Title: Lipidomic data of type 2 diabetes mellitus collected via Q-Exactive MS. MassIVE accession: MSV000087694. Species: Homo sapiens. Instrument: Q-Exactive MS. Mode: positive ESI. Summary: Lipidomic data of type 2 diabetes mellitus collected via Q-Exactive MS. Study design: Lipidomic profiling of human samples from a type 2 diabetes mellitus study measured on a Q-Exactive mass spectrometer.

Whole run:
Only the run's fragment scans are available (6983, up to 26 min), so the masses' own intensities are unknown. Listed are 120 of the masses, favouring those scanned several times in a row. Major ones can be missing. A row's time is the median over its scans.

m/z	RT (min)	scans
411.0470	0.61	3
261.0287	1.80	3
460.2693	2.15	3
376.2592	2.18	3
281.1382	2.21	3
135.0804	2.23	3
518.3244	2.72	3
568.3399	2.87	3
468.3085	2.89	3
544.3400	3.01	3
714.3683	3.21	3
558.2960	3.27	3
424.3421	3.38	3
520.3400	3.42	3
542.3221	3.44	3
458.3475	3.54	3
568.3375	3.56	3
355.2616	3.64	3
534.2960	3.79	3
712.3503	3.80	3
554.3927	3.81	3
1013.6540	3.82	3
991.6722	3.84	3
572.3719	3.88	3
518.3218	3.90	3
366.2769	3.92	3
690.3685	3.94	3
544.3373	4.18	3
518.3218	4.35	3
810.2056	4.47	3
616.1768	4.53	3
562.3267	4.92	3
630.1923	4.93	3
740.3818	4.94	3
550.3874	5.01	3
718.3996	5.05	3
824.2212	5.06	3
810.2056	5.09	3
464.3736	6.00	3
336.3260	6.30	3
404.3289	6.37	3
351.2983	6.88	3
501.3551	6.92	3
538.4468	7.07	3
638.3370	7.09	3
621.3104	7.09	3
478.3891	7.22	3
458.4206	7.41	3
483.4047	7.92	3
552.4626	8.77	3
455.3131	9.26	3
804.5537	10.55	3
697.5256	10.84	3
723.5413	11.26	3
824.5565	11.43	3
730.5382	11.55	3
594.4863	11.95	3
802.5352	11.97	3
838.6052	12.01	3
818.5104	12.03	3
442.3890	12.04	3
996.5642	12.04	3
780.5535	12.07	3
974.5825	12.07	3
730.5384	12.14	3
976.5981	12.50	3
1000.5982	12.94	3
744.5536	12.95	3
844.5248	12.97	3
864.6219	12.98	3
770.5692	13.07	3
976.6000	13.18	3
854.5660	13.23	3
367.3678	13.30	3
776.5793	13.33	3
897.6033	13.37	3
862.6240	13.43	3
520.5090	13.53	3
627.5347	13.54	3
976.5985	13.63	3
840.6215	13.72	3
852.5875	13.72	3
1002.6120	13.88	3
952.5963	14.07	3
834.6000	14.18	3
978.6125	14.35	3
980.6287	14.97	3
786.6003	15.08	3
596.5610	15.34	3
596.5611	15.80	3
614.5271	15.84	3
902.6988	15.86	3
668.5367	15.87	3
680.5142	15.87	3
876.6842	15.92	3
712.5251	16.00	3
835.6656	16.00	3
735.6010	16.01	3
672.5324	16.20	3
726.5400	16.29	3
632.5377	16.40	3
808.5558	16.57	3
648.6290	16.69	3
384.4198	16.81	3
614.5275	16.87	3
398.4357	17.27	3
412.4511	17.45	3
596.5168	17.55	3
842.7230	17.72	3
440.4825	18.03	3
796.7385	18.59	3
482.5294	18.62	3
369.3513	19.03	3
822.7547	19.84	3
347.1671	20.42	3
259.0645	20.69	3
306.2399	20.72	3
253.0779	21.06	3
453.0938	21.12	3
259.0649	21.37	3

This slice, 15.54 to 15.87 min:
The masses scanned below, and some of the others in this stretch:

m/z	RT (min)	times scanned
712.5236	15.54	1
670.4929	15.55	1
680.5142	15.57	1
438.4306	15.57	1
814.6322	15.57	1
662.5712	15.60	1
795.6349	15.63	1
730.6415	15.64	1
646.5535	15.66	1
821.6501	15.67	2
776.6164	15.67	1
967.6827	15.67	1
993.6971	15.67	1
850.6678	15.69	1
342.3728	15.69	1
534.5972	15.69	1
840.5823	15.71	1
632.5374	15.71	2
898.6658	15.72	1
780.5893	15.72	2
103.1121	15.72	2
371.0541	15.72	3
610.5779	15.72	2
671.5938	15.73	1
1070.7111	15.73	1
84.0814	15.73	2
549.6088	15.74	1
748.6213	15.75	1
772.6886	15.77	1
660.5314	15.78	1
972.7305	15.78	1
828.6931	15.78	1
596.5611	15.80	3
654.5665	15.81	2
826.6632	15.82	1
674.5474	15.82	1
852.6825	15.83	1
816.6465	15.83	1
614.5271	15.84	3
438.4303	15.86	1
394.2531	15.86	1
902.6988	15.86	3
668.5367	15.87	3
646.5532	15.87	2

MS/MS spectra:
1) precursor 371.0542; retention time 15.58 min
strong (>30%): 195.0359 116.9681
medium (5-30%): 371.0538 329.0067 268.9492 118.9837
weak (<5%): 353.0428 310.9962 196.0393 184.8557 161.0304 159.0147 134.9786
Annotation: Likely metal adduct ion.

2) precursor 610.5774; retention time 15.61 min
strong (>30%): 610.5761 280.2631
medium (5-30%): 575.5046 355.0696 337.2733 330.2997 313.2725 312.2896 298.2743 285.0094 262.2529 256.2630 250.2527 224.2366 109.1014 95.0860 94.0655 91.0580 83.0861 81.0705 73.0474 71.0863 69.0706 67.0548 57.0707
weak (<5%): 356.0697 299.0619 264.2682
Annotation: Best ion formula, uncertain: C38H76NO4+.

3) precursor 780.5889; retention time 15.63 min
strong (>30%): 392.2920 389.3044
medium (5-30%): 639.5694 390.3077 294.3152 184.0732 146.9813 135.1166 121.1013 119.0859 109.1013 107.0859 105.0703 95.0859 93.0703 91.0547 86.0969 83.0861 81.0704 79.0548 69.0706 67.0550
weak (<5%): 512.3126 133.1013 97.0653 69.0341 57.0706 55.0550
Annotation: The ion is C45H83NO7P+. Likely class: Glycerophospholipids.
Annotated peaks: 55.0550 C4H7+ | 57.0706 C4H9+ | 67.0550 C5H7+ | 69.0341 C4H5O+ | 69.0706 C5H9+ | 79.0548 C6H7+ | 81.0704 C6H9+ | 83.0861 C6H11+ | 86.0969 C5H12N+ | 91.0547 C7H7+ | 93.0703 C7H9+ | 95.0859 C7H11+ | 97.0653 C6H9O+ | 105.0703 C8H9+ | 107.0859 C8H11+ | 109.1013 C8H13+ | 119.0859 C9H11+ | 121.1013 C9H13+ | 133.1013 C10H13+ | 135.1166 C10H15+ | 184.0732 C5H15NO4P+ | 392.2920 C24H40O4+•

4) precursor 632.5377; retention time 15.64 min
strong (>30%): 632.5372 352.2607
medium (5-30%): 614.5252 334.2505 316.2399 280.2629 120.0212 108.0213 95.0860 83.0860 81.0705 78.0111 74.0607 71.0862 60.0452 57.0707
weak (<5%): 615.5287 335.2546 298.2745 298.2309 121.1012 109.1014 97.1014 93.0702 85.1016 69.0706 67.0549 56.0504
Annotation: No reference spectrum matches. No confident formula. By mass alone: 121.1012 C9H13+, 109.1014 C8H13+, 97.1014 C7H13+, 95.0860 C7H11+, 93.0702 C7H9+, 85.1016 C6H13+, 83.0860 C6H11+, 81.0705 C6H9+, 74.0607 C3H8NO+, 71.0862 C5H11+, 69.0706 C5H9+, 67.0549 C5H7+.

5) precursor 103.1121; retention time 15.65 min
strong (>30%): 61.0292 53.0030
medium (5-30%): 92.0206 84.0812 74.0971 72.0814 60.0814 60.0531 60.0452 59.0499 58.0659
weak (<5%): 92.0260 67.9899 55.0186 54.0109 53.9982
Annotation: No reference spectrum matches. No confident formula. By mass alone: 74.0971 C4H12N+, 72.0814 C4H10N+, 60.0814 C3H10N+, 59.0499 C3H7O+.

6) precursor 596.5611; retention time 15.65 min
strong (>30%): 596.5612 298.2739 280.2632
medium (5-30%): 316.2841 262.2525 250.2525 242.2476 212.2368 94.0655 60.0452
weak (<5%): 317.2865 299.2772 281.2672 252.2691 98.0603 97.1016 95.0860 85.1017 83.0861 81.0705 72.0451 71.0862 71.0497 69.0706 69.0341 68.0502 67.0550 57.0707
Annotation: Best ion formula, uncertain: C37H74NO4+.

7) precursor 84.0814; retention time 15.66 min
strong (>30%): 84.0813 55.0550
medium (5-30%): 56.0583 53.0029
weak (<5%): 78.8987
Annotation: Best ion formula, uncertain: C5H10N+.
Annotated peaks: 55.0550 C4H7+ | 84.0813 C5H10N+ (precursor)

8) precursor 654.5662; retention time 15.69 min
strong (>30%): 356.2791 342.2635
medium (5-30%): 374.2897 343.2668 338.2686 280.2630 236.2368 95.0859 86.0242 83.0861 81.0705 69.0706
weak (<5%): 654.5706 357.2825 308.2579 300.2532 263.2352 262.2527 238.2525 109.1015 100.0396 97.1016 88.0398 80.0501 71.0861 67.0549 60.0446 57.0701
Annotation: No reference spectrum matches. No confident formula. By mass alone: 95.0859 C7H11+, 86.0242 C3H4NO2+, 83.0861 C6H11+, 81.0705 C6H9+, 69.0706 C5H9+.

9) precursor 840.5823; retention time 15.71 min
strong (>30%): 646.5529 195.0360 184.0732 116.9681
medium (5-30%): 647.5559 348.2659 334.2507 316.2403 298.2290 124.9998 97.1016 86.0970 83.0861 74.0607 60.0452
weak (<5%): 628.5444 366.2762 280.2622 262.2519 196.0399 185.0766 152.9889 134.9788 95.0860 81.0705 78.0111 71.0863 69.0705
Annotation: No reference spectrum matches. No confident formula. By mass alone: 97.1016 C7H13+, 86.0970 C5H12N+, 83.0861 C6H11+, 74.0607 C3H8NO+.

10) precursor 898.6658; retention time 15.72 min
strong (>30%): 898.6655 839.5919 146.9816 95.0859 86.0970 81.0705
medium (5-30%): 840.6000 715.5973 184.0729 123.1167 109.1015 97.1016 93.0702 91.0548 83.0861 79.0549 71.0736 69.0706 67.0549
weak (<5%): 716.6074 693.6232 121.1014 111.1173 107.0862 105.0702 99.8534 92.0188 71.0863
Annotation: Likely the lipid PC O-44:6 (C52H94NO7P, [M+Na]+). This ion alone may not settle the call.
Annotated peaks: 67.0549 C5H7+ | 69.0706 C5H9+ | 71.0863 C5H11+ | 79.0549 C6H7+ | 81.0705 C6H9+ | 83.0861 C6H11+ | 86.0970 C5H12N+ | 91.0548 C7H7+ | 93.0702 C7H9+ | 95.0859 C7H11+ | 97.1016 C7H13+ | 105.0702 C8H9+ | 107.0862 C8H11+ | 109.1015 C8H13+ | 111.1173 C8H15+ | 121.1014 C9H13+ | 123.1167 C9H15+ | 146.9816 C2H5NaO4P+ | 898.6655 C52H94NNaO7P+ (precursor)

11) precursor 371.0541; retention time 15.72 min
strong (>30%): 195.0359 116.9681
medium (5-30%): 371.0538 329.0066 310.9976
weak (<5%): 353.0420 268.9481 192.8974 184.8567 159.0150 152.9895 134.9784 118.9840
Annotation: Likely metal adduct ion.

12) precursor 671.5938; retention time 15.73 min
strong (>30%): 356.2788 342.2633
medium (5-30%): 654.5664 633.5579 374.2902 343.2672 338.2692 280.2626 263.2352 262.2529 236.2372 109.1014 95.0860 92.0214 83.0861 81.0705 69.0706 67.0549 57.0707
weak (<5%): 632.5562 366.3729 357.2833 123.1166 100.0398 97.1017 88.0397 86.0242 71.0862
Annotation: Best ion formula, uncertain: C39H79N2O6+. This ion alone may not settle the call.

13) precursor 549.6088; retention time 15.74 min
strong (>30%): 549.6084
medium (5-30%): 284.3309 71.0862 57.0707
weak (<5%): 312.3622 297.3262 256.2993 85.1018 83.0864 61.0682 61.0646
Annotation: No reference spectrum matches. No confident formula. By mass alone: 85.1018 C6H13+, 71.0862 C5H11+, 61.0646 C3H9O+.

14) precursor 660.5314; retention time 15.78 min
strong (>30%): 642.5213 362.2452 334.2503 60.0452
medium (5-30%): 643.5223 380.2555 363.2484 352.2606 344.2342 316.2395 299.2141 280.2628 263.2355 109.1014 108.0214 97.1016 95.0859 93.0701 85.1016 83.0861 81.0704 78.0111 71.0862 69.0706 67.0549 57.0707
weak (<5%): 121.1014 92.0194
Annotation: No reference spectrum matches. Tentative formulas, best first: C39H70N3O5+, score 0.64. The first would be C39H69N3O5 as [M+H]+. If C39H70N3O5+: assigned product ions: 642.5213 C39H68N3O4+, 380.2555 C20H34N3O4+, 362.2452 C20H32N3O3+, 352.2606 C19H34N3O3+, 344.2342 C20H30N3O2+, 334.2503 C19H32N3O2+, 316.2395 C19H30N3O+, 109.1014 C8H13+, 97.1016 C7H13+, 95.0859 C7H11+, 93.0701 C7H9+, 85.1016 C6H13+, 83.0861 C6H11+, 81.0704 C6H9+, 71.0862 C5H11+, 69.0706 C5H9+, 67.0549 C5H7+, 60.0452 C2H6NO+, 57.0707 C4H9+.

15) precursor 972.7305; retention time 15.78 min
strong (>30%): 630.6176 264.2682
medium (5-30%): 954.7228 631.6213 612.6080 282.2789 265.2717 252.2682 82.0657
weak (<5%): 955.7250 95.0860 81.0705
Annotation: The ion is C54H102NO13+.

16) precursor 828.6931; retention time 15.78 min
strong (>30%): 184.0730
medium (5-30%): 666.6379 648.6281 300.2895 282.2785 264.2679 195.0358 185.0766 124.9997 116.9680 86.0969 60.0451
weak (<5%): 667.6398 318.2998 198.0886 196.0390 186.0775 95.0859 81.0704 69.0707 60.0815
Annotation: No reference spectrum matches. No confident formula. By mass alone: 86.0969 C5H12N+, 60.0451 C2H6NO+.

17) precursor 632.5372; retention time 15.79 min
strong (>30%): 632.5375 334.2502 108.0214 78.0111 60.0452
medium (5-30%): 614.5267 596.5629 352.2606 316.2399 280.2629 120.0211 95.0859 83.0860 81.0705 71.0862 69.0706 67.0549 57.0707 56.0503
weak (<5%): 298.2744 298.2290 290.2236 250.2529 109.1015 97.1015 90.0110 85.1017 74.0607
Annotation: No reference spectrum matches. No confident formula. By mass alone: 109.1015 C8H13+, 97.1015 C7H13+, 95.0859 C7H11+, 85.1017 C6H13+, 83.0860 C6H11+, 81.0705 C6H9+, 74.0607 C3H8NO+, 71.0862 C5H11+, 69.0706 C5H9+, 67.0549 C5H7+.

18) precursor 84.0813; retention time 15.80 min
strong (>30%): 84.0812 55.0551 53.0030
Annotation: Best ion formula, uncertain: C5H10N+.
Annotated peaks: 55.0551 C4H7+ | 84.0812 C5H10N+ (precursor)

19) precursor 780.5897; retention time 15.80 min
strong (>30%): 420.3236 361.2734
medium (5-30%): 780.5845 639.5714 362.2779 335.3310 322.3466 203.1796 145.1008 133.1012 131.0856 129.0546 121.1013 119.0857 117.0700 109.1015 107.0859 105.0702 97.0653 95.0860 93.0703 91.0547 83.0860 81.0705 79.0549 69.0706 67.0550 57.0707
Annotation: The ion is C45H83NO7P+. Likely class: Glycerophospholipids.
Annotated peaks: 57.0707 C4H9+ | 67.0550 C5H7+ | 69.0706 C5H9+ | 79.0549 C6H7+ | 81.0705 C6H9+ | 83.0860 C6H11+ | 91.0547 C7H7+ | 93.0703 C7H9+ | 95.0860 C7H11+ | 97.0653 C6H9O+ | 105.0702 C8H9+ | 107.0859 C8H11+ | 109.1015 C8H13+ | 117.0700 C9H9+ | 119.0857 C9H11+ | 121.1013 C9H13+ | 129.0546 C6H9O3+ | 131.0856 C10H11+ | 133.1012 C10H13+ | 145.1008 C11H13+ | 203.1796 C15H23+ | 335.3310 C23H43O+ | 420.3236 C26H44O4+• | 639.5714 C43H75O3+ | 780.5845 C45H83NO7P+ (precursor)

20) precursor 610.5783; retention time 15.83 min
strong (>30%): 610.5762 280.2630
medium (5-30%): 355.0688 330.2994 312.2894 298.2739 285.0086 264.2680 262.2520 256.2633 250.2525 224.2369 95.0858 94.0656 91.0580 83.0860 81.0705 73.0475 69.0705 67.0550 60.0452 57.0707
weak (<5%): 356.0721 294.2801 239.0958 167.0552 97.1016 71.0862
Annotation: Best ion formula, uncertain: C38H76NO4+.

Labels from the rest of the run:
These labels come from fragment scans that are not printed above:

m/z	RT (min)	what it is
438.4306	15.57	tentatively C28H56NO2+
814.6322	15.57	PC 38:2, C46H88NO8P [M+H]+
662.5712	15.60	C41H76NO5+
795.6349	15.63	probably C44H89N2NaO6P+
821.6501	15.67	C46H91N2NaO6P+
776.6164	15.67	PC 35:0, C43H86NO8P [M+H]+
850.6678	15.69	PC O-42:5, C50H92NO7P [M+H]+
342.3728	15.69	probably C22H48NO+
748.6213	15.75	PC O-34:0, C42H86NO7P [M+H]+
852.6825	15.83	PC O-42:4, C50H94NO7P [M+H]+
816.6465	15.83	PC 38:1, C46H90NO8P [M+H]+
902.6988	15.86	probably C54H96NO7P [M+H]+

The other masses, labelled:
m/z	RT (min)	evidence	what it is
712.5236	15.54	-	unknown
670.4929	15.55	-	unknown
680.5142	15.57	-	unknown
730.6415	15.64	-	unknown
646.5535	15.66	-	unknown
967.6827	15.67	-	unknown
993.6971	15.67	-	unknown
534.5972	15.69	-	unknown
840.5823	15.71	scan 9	unknown
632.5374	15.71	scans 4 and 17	unknown
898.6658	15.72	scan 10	likely PC O-44:6, C52H94NO7P [M+Na]+
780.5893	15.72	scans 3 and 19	C45H83NO7P+
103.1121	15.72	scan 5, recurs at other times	unknown (perhaps background, or a peak's tail)
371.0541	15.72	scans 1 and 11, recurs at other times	probably a metal adduct ion (perhaps background, or a peak's tail)
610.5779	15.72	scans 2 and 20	tentatively C38H76NO4+
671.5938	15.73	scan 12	tentatively C39H79N2O6+
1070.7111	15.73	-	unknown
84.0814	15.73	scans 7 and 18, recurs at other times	tentatively C5H10N+ (perhaps background, or a peak's tail)
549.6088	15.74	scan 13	unknown
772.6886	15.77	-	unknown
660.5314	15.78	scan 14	unknown
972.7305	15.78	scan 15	probably C54H102NO13+
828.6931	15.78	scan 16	unknown
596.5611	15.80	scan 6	tentatively C37H74NO4+
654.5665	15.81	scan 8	unknown
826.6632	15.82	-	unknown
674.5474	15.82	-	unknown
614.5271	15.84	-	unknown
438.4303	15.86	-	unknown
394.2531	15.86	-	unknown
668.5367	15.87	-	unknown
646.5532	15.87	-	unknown